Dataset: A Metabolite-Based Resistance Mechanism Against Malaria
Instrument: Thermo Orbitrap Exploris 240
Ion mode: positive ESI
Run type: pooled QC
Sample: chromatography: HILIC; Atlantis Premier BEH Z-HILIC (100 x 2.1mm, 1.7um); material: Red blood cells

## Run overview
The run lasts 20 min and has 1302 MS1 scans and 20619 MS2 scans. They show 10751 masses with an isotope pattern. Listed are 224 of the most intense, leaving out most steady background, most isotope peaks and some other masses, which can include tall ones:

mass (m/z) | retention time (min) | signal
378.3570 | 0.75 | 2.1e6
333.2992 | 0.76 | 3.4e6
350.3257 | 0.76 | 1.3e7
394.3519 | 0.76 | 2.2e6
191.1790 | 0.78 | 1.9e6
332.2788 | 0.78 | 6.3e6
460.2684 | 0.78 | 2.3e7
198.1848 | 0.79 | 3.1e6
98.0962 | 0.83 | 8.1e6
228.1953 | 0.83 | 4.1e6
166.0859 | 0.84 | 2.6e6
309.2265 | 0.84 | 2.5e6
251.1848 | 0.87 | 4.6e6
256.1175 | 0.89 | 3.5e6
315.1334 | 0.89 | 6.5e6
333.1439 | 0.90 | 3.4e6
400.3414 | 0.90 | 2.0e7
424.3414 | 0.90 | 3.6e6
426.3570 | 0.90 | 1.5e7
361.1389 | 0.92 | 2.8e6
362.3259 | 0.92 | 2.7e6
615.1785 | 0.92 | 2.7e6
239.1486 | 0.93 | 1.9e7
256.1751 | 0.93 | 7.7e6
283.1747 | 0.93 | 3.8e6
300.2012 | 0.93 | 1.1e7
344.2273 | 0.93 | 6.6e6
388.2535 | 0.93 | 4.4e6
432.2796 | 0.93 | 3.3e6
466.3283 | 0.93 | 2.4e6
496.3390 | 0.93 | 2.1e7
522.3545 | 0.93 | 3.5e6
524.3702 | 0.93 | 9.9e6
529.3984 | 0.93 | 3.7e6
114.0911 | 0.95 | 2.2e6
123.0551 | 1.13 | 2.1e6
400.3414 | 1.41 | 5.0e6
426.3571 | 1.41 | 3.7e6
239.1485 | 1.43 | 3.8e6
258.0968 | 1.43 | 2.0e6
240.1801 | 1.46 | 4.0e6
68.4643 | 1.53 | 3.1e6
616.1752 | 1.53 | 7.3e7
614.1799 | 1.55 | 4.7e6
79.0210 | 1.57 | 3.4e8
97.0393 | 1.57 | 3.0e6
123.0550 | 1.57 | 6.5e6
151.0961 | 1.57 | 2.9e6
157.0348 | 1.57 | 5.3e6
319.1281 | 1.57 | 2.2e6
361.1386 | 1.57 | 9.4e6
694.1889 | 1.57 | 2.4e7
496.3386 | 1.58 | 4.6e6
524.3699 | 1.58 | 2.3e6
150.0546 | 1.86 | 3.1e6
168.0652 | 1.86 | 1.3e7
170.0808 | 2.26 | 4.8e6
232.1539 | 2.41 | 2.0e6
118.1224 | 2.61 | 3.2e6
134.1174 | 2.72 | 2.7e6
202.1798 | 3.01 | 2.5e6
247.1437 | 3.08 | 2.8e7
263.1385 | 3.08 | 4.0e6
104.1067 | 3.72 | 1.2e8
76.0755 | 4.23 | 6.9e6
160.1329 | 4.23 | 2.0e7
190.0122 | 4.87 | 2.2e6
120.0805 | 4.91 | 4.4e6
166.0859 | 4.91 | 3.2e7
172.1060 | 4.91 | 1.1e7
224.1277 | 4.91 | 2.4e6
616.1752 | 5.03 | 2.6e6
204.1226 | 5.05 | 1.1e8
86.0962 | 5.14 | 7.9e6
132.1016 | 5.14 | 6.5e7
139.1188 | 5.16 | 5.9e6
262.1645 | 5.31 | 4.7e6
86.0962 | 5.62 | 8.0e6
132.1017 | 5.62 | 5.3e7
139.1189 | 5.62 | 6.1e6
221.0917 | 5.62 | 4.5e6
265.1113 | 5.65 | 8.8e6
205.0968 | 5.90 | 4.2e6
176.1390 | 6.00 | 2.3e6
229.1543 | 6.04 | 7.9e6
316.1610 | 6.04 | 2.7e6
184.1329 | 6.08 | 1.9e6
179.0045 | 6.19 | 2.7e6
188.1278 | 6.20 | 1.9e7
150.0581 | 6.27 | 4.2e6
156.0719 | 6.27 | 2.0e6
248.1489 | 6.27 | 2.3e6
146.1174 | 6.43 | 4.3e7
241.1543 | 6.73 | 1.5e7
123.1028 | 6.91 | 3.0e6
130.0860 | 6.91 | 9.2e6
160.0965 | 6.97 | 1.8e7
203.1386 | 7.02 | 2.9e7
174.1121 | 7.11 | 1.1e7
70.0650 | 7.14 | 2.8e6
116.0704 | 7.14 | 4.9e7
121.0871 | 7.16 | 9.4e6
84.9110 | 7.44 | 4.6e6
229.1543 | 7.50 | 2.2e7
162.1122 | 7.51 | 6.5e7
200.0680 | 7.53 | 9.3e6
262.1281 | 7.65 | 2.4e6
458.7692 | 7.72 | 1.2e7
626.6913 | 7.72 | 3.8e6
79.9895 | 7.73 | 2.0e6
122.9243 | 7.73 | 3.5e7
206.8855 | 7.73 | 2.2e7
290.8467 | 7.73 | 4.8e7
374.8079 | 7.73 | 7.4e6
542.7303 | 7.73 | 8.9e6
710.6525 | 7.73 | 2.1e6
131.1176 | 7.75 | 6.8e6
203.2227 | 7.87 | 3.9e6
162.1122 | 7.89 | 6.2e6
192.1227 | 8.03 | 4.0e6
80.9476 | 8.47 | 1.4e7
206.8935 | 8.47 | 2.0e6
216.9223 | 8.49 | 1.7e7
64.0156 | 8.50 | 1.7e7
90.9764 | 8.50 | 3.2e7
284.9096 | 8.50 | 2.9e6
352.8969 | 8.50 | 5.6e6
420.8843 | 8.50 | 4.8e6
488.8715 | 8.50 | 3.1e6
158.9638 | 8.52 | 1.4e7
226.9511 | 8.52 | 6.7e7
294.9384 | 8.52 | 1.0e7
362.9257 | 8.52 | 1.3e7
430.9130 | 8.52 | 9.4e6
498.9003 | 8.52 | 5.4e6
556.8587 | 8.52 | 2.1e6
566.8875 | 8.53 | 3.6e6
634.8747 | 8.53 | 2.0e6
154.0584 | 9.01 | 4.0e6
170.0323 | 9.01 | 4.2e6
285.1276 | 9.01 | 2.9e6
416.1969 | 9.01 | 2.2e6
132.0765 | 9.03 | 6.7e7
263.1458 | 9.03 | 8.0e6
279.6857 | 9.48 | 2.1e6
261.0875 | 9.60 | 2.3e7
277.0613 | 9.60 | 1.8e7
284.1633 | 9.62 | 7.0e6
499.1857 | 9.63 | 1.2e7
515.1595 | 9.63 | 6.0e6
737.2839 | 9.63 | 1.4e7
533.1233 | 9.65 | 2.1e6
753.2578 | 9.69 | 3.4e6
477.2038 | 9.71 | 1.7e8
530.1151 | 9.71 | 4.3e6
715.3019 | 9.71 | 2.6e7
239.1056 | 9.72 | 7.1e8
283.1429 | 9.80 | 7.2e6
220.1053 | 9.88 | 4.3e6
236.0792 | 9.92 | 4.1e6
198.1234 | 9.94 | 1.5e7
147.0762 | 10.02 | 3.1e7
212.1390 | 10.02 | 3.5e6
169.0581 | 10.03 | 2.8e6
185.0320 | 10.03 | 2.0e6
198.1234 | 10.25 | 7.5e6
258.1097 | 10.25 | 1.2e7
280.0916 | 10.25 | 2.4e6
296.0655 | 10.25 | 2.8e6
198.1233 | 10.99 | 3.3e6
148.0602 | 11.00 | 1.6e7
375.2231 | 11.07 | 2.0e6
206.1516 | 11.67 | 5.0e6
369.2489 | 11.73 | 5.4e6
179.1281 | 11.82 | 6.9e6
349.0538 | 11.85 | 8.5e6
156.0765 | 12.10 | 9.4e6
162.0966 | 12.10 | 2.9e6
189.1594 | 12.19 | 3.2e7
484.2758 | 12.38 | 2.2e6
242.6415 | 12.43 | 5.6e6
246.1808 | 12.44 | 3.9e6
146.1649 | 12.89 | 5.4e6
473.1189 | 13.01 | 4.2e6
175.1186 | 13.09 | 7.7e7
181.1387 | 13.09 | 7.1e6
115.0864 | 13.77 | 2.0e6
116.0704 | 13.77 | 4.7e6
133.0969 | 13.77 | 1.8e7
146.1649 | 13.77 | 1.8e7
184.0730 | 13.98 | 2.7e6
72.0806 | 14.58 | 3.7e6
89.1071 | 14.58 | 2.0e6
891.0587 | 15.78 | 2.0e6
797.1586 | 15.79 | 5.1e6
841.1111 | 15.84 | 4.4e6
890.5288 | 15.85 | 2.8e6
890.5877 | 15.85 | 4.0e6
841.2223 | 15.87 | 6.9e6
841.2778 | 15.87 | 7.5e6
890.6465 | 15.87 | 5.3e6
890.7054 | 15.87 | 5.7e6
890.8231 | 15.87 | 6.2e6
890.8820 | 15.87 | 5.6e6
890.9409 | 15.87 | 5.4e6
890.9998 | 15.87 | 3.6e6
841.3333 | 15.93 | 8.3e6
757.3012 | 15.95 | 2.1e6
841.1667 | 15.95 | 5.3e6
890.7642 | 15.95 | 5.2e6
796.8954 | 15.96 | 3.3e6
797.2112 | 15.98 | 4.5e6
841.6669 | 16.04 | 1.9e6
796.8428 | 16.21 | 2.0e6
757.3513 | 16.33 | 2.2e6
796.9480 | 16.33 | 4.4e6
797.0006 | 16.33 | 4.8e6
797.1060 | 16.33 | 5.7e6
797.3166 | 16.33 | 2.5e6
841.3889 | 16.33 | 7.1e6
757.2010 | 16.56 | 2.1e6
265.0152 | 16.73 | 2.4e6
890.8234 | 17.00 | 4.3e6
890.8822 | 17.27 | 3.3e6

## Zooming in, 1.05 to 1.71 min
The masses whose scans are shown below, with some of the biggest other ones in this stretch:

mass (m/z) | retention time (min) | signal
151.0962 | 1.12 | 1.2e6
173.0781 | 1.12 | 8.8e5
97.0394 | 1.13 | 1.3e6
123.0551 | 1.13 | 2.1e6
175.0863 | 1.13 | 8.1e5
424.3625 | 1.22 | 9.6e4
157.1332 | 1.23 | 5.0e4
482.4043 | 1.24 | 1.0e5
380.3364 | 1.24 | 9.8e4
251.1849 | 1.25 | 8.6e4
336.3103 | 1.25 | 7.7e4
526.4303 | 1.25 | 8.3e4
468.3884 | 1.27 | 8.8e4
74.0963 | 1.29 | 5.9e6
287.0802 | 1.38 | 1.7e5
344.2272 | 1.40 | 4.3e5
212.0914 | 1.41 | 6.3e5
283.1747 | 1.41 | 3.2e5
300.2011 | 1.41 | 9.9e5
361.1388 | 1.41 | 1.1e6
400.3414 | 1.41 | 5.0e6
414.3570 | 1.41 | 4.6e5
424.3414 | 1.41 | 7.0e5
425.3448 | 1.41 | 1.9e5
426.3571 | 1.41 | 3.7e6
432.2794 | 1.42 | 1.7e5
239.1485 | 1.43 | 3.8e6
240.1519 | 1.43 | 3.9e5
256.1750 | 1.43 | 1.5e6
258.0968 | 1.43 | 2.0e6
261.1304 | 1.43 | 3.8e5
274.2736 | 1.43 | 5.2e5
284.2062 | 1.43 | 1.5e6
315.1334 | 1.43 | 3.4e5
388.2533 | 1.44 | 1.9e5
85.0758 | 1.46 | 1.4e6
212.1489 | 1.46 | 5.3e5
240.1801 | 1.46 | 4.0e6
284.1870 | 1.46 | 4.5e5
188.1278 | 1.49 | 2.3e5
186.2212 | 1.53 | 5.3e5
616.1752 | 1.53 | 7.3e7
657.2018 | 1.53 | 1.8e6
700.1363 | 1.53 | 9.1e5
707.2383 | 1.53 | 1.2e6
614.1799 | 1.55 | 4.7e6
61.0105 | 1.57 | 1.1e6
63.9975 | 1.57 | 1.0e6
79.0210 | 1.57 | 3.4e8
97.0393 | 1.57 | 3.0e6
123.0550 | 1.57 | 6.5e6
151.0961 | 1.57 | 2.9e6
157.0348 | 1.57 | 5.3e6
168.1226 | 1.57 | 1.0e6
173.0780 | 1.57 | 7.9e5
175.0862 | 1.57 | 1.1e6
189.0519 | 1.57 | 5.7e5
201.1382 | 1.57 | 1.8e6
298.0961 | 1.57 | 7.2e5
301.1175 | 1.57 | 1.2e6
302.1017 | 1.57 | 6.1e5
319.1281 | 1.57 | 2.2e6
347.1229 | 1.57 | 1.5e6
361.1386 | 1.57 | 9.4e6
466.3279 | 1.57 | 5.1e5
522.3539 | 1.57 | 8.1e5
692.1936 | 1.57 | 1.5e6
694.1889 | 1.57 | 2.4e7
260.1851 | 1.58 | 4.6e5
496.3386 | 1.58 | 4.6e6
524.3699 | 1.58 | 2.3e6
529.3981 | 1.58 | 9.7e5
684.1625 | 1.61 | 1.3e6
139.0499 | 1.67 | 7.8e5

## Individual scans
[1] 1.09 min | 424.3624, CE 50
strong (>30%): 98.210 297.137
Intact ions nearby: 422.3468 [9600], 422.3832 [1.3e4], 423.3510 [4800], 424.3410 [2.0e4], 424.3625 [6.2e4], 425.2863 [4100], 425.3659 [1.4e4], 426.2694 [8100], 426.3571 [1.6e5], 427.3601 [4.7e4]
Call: Ion formula probably C22H50NO6+. A better scan would help confirm this. Much of the strong signal is not assigned to this ion.

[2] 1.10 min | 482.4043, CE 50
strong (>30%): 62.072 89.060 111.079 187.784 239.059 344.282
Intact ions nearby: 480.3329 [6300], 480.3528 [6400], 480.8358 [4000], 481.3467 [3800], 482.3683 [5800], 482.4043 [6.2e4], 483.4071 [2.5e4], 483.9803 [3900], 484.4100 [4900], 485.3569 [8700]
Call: Composition C25H56NO7+; not identified further. A better scan would help confirm this.

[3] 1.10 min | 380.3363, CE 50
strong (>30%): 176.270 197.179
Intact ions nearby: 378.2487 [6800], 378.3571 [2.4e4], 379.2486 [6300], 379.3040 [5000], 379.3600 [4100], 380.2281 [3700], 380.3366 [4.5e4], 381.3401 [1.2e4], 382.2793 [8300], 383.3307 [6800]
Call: Composition C20H46NO5+; not identified further. A better scan would help confirm this. Much of the strong signal is not assigned to this ion.

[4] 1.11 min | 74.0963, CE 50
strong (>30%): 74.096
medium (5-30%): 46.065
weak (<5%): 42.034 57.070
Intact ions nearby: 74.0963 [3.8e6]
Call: Composition C4H12N+; not identified further. Estimated probability 1.00. Likely class: Organonitrogen compounds. May be an in-source fragment.
Assigned peaks:
46.065 C2H8N+ (C2H4 lost)
57.070 C4H9+ (NH3 lost)
74.096 precursor

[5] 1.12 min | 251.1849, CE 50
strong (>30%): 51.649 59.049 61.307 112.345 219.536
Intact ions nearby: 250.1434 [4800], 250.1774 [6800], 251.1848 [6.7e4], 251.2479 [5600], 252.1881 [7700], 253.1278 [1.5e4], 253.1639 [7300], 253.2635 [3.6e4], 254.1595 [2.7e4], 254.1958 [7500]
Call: Composition C12H27O5+; not identified further. A better scan would help confirm this. Much of the strong signal is not assigned to this ion.

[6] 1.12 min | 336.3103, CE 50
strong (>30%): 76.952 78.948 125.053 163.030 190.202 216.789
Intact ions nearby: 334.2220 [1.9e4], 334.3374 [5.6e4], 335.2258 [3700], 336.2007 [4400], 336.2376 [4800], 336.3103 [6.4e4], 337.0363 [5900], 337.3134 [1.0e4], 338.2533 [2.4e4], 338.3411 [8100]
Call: Ion formula probably C18H42NO4+. Another ion of the same compound would help confirm this. Much of the strong signal is not assigned to this ion.

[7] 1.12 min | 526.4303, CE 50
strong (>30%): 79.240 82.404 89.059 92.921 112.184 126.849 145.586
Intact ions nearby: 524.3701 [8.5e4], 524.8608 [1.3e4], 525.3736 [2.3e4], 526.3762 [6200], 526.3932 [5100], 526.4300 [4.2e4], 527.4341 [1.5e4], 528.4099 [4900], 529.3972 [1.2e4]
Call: Composition C27H60NO8+; not identified further. A better scan would help confirm this. Much of the strong signal is not assigned to this ion.

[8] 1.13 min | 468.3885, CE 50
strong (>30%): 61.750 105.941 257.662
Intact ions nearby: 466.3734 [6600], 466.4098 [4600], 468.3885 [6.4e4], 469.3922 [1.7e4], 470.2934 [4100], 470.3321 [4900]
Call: Ion formula probably C24H54NO7+. A better scan would help confirm this. Much of the strong signal is not assigned to this ion.

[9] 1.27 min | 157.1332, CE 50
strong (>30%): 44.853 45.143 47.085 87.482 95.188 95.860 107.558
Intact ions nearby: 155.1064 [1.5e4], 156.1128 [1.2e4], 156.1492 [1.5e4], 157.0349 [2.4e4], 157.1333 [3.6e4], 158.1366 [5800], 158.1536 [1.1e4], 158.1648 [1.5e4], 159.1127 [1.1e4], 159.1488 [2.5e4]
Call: Composition C8H17N2O+; not identified further. Another ion of the same compound would help confirm this. Much of the strong signal is not assigned to this ion.

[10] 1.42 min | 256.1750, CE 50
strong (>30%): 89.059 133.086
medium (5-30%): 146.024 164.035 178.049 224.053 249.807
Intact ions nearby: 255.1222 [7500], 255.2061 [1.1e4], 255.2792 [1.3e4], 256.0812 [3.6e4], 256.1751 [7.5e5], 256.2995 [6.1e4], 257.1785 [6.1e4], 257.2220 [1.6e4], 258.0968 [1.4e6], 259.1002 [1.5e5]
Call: [M+NH4]+ of C10H22O6, probably pentaethylene glycol, OCCOCCOCCOCCOCCO. Another ion of the same compound would help confirm this. Estimated probability 0.79.
Assigned peaks:
89.059 C4H9O2+
133.086 C6H13O3+

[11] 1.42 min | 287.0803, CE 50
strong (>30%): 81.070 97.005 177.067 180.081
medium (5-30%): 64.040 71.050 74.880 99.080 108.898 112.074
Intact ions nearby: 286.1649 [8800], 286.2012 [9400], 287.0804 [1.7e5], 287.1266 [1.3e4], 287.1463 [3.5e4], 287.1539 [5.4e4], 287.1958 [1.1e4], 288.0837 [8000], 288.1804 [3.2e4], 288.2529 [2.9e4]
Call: Ion formula probably C9H21O6P2+. Estimated probability 0.70.
Possible structures for C9H20O6P2 [M+H]+ (probability):
CCC1(COP(C)(=O)OC)COP(C)(=O)OC1: 0.37
none of these: 0.63
Assigned peaks:
71.050 C4H7O+
81.070 C6H9+
97.005 CH6O3P+ (C8H15O3P lost)
99.080 C6H11O+ (C3H10O5P2 lost)
177.067 C7H14O3P+ (C2H7O3P lost)

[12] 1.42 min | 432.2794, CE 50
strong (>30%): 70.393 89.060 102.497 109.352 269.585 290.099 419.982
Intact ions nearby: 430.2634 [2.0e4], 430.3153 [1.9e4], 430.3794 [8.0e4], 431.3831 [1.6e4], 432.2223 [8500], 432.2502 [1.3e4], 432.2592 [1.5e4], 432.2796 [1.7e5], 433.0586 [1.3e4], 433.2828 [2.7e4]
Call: Composition C18H42NO10+; not identified further. A better scan would help confirm this. Much of the strong signal is not assigned to this ion.

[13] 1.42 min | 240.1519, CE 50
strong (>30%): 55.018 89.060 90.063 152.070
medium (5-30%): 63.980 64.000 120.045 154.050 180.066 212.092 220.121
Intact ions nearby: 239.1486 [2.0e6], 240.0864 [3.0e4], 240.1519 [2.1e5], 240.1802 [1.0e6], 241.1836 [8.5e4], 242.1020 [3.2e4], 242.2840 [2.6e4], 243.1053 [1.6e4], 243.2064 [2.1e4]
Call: Composition C10H23O6+; not identified further. The selected precursor is its M+1 isotope peak. The spectrum may be mixed.

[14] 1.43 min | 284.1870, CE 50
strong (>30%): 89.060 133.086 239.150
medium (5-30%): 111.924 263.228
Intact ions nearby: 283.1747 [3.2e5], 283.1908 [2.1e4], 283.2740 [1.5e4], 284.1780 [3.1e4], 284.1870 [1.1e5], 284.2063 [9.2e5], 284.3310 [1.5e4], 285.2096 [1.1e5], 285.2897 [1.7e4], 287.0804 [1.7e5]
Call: Low-mass fragments fit 133.086 C6H13O3+, 89.060 C4H9O2+. Formula: undetermined. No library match. The spectrum may be mixed.

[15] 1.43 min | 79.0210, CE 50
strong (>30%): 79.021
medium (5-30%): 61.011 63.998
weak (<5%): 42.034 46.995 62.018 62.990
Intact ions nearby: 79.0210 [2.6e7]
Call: [M+H]+ of C2H6OS, probably Dimethyl sulfoxide, C[S+](C)[O-]. Estimated probability 0.77.
Possible structures for C2H6OS [M+H]+ (probability):
Dimethyl sulfoxide, C[S+](C)[O-]: 0.77
none of these: 0.23
Assigned peaks:
61.011 C2H5S+ (H2O lost)
62.990 CH3OS+ (CH4 lost)
79.021 precursor

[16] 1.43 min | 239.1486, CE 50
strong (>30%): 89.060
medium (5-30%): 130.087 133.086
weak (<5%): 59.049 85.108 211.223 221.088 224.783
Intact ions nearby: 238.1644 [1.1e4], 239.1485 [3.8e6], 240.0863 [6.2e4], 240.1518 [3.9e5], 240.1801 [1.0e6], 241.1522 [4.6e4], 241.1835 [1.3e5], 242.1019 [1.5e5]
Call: [M+H]+ of C10H22O6, probably pentaethylene glycol, OCCOCCOCCOCCOCCO. Estimated probability 0.89.
Possible structures for C10H22O6 [M+H]+ (probability):
pentaethylene glycol, OCCOCCOCCOCCOCCO: 0.89
none of these: 0.11
Assigned peaks:
89.060 C4H9O2+ (C6H14O4 lost)
133.086 C6H13O3+ (C4H10O3 lost)

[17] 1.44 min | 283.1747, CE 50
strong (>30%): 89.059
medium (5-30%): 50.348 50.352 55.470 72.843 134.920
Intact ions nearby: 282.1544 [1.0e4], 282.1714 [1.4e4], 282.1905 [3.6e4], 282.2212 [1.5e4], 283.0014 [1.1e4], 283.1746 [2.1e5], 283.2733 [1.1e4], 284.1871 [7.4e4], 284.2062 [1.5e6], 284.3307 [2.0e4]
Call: Likely formula C12H26O7 ([M+H]+, ion C12H27O7+). A better scan would help confirm this. Estimated probability 0.78.
Possible structures for C12H26O7 [M+H]+ (probability):
Hexaethylene glycol, OCCOCCOCCOCCOCCOCCO: 0.43
none of these: 0.57
Assigned peaks:
89.059 C4H9O2+ (C8H18O5 lost)

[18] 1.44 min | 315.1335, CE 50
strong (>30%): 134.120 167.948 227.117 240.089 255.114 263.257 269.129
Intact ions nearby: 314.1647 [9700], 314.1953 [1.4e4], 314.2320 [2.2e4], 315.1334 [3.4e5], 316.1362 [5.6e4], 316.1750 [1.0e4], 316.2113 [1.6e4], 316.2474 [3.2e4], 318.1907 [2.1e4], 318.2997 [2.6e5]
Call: Composition C17H19N2O4+; not identified further. A better scan would help confirm this.

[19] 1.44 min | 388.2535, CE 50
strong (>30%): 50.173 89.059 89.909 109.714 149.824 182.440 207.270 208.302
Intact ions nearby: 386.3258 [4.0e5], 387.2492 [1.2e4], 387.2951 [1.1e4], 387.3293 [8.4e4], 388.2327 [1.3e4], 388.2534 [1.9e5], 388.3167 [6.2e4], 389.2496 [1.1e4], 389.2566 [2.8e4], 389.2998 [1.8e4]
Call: [M+NH4]+ of C16H34O9, probably Octaethylene glycol, OCCOCCOCCOCCOCCOCCOCCOCCO. Much of the strong signal is not assigned to this ion.

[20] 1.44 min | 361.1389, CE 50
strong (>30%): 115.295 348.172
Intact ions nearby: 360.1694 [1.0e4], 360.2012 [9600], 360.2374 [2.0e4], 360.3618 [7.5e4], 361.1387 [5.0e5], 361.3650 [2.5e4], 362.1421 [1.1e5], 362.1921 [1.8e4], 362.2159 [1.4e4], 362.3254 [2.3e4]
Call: Composition C18H21N2O6+; not identified further. A better scan would help confirm this. Much of the strong signal is not assigned to this ion.

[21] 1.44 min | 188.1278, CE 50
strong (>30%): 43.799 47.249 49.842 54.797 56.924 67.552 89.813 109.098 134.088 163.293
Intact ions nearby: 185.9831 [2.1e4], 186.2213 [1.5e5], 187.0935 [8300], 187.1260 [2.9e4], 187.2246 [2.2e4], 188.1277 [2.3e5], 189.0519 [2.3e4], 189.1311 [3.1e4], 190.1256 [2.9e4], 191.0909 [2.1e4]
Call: Ion formula probably C9H18NO3+. Much of the strong signal is not assigned to this ion.

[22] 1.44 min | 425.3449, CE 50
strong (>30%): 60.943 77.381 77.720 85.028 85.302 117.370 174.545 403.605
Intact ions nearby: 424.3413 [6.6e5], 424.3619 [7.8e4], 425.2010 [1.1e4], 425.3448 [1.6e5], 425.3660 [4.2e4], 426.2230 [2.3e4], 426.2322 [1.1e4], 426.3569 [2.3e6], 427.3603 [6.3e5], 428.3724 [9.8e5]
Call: Composition C25H46NO4+; not identified further. The selected precursor is its M+1 isotope peak.

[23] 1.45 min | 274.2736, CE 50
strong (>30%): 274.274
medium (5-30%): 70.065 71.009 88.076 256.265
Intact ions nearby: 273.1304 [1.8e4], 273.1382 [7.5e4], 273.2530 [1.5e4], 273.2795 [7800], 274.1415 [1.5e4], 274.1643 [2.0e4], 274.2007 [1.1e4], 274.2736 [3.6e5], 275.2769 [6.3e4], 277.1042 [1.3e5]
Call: Likely formula C16H35NO2 ([M+H]+, ion C16H36NO2+). Estimated probability 0.85.
Possible structures (probability):
Lauryldiethanolamine, CCCCCCCCCCCCN(CCO)CCO as [M+H]+: 0.37
Palmitic acid, CCCCCCCCCCCCCCCC(=O)O as [M+NH4]+: 0.07
none of these: 0.56
Assigned peaks:
70.065 C4H8N+
88.076 C4H10NO+ (C12H26O lost)
274.274 precursor

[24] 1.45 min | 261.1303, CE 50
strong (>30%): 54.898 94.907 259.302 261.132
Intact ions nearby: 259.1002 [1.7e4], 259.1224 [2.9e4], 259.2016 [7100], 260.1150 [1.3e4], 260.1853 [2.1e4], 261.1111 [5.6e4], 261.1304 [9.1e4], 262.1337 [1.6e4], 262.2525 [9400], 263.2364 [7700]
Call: Appears at about the same time as scan 10, and together they fit one molecule, C10H22O6, as [M+NH4]+ there and [M+Na]+ here. The ion is then C10H22NaO6+.

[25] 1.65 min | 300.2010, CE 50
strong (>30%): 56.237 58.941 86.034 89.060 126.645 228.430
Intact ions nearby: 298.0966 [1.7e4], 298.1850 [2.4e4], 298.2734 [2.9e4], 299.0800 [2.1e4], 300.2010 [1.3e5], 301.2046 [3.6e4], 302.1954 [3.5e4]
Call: Composition C12H30NO7+; not identified further. A better scan would help confirm this. Much of the strong signal is not assigned to this ion.

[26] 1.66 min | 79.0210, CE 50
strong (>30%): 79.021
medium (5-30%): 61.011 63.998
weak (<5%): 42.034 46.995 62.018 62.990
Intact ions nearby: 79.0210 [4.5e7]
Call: [M+H]+ of C2H6OS, probably Dimethyl sulfoxide, C[S+](C)[O-]. Estimated probability 0.77.
Possible structures for C2H6OS [M+H]+ (probability):
Dimethyl sulfoxide, C[S+](C)[O-]: 0.77
none of these: 0.23
Assigned peaks:
61.011 C2H5S+ (H2O lost)
79.021 precursor

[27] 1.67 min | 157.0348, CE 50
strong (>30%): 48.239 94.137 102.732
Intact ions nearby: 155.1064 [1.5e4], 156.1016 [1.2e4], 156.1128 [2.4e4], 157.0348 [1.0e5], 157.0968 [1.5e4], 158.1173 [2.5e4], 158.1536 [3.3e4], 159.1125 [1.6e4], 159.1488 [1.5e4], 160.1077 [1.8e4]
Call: This mass peaks at the same time as that of scan 15, and the two masses fit one molecule, C2H6OS, as [M+H]+ there and [2M+H]+ here. That would make the ion C4H13O2S2+.

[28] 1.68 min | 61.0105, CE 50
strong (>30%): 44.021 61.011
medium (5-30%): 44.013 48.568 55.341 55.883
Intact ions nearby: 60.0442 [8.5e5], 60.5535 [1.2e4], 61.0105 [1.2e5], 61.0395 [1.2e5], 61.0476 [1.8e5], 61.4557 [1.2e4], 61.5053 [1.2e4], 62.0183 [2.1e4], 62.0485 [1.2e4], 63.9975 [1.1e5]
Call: This mass peaks at the same time as that of scan 15, which has this ion among its fragments, so it may be a piece broken off in the ion source. From this scan alone: Ion formula probably C2H5S+. Another ion of the same compound would help confirm this. The spectrum may be mixed.

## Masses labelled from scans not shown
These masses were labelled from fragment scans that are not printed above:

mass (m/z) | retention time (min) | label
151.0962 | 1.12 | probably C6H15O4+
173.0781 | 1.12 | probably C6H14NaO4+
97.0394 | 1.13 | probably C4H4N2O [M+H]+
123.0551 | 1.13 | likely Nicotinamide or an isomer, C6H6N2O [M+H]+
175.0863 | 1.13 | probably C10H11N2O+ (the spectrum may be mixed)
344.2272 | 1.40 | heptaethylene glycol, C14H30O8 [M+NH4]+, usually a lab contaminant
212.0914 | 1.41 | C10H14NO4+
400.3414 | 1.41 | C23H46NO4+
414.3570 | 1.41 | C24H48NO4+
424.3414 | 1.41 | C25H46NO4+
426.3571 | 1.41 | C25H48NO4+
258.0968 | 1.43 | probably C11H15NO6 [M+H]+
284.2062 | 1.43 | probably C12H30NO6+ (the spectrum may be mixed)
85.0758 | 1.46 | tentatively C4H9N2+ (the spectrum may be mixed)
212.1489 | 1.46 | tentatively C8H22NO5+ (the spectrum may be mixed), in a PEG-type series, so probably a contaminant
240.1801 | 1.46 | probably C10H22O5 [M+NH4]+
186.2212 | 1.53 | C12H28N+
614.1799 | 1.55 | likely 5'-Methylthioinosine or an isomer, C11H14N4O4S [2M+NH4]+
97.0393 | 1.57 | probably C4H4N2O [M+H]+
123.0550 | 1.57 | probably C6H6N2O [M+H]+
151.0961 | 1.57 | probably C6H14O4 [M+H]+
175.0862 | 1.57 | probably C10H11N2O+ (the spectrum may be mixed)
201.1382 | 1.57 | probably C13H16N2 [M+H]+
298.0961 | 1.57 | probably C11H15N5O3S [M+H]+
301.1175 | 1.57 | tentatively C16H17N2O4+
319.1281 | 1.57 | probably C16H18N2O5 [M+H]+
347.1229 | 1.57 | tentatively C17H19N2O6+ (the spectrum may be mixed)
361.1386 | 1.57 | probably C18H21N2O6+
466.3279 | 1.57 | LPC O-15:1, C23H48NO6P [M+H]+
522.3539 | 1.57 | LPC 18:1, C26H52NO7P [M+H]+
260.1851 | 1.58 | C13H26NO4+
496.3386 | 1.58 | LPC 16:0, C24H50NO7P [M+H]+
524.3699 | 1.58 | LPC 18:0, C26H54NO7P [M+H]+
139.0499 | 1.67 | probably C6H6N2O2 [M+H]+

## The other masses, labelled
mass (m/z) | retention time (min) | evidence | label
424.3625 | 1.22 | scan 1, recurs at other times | tentatively C22H50NO6+ (the spectrum may be mixed) (perhaps background, or a peak's tail)
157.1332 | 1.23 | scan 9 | probably C8H17N2O+ (the spectrum may be mixed)
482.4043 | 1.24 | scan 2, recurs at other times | probably C25H56NO7+ (perhaps background, or a peak's tail)
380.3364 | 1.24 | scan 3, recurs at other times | probably C20H46NO5+ (the spectrum may be mixed) (perhaps background, or a peak's tail)
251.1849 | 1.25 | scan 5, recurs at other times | probably C12H27O5+ (the spectrum may be mixed) (perhaps background, or a peak's tail)
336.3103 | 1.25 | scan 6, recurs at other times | tentatively C18H42NO4+ (the spectrum may be mixed) (perhaps background, or a peak's tail)
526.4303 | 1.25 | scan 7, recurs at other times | probably C27H60NO8+ (the spectrum may be mixed) (perhaps background, or a peak's tail)
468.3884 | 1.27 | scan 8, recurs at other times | tentatively C24H54NO7+ (the spectrum may be mixed) (perhaps background, or a peak's tail)
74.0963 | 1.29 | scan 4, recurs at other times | C4H12N+ (perhaps background, or a peak's tail)
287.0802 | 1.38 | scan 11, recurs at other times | tentatively C9H21O6P2+ (perhaps background, or a peak's tail)
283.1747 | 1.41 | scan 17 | probably C12H26O7 [M+H]+
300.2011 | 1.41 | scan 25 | probably C12H30NO7+ (the spectrum may be mixed), in a PEG-type series, so probably a contaminant
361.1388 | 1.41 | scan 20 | probably C18H21N2O6+ (the spectrum may be mixed)
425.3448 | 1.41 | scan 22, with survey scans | probably an isotope peak of 424.3414
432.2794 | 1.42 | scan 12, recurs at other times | probably C18H42NO10+ (the spectrum may be mixed) (perhaps background, or a peak's tail)
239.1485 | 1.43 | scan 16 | likely pentaethylene glycol, C10H22O6 [M+H]+, usually a lab contaminant
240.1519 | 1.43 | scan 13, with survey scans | probably an isotope peak of 239.1485
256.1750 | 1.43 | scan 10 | likely pentaethylene glycol, C10H22O6 [M+NH4]+, usually a lab contaminant
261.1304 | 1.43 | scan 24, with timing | probably [M+Na]+ of the molecule that gives 239.1485 (likely pentaethylene glycol), usually a lab contaminant
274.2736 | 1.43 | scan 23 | probably C16H35NO2 [M+H]+
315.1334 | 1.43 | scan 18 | probably C17H19N2O4+
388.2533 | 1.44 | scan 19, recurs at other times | likely Octaethylene glycol, C16H34O9 [M+NH4]+ (the spectrum may be mixed), usually a lab contaminant (perhaps background, or a peak's tail)
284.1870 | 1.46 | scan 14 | unlabelled
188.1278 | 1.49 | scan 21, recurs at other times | tentatively C9H18NO3+ (the spectrum may be mixed) (perhaps background, or a peak's tail)
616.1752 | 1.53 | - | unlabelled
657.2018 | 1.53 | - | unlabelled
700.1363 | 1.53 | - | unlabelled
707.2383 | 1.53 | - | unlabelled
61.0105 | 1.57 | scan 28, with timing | C2H5S+, probably an in-source fragment of the molecule that gives 79.0210 (likely Dimethyl sulfoxide), usually a lab contaminant
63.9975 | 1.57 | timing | probably an in-source fragment of the molecule that gives 79.0210 (likely Dimethyl sulfoxide), usually a lab contaminant
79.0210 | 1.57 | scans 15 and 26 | likely Dimethyl sulfoxide, C2H6OS [M+H]+, usually a lab contaminant
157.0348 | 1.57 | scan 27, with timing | probably [2M+H]+ of the molecule that gives 79.0210 (likely Dimethyl sulfoxide), usually a lab contaminant
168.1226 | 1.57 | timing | probably [M+NH4]+ of the molecule that gives 151.0961 (C6H14O4)
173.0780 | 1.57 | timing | probably [M+Na]+ of the molecule that gives 151.0961 (C6H14O4)
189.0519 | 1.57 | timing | probably [M+K]+ of the molecule that gives 151.0961 (C6H14O4)
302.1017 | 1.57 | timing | probably [M+H-NH3]+ of the molecule that gives 319.1281 (C16H18N2O5)
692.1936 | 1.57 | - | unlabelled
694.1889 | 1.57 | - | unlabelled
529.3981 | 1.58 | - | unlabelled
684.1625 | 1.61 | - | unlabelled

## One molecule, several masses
- At 1.43 min, 2 masses probably come from one molecule, likely pentaethylene glycol (C10H22O6), usually a lab contaminant: 239.1485 [M+H]+ and 261.1304 [M+Na]+.
- At 1.57 min, 4 masses probably come from one molecule, likely Dimethyl sulfoxide (C2H6OS), usually a lab contaminant: 79.0210 [M+H]+, 157.0348 [2M+H]+, 61.0105 fragment and 63.9975 fragment.
- At 1.57 min, 4 masses probably come from one molecule, C6H14O4: 151.0961 [M+H]+, 173.0780 [M+Na]+, 168.1226 [M+NH4]+ and 189.0519 [M+K]+.
- At 1.57 min, 2 masses probably come from one molecule, C16H18N2O5: 319.1281 [M+H]+ and 302.1017 [M+H-NH3]+.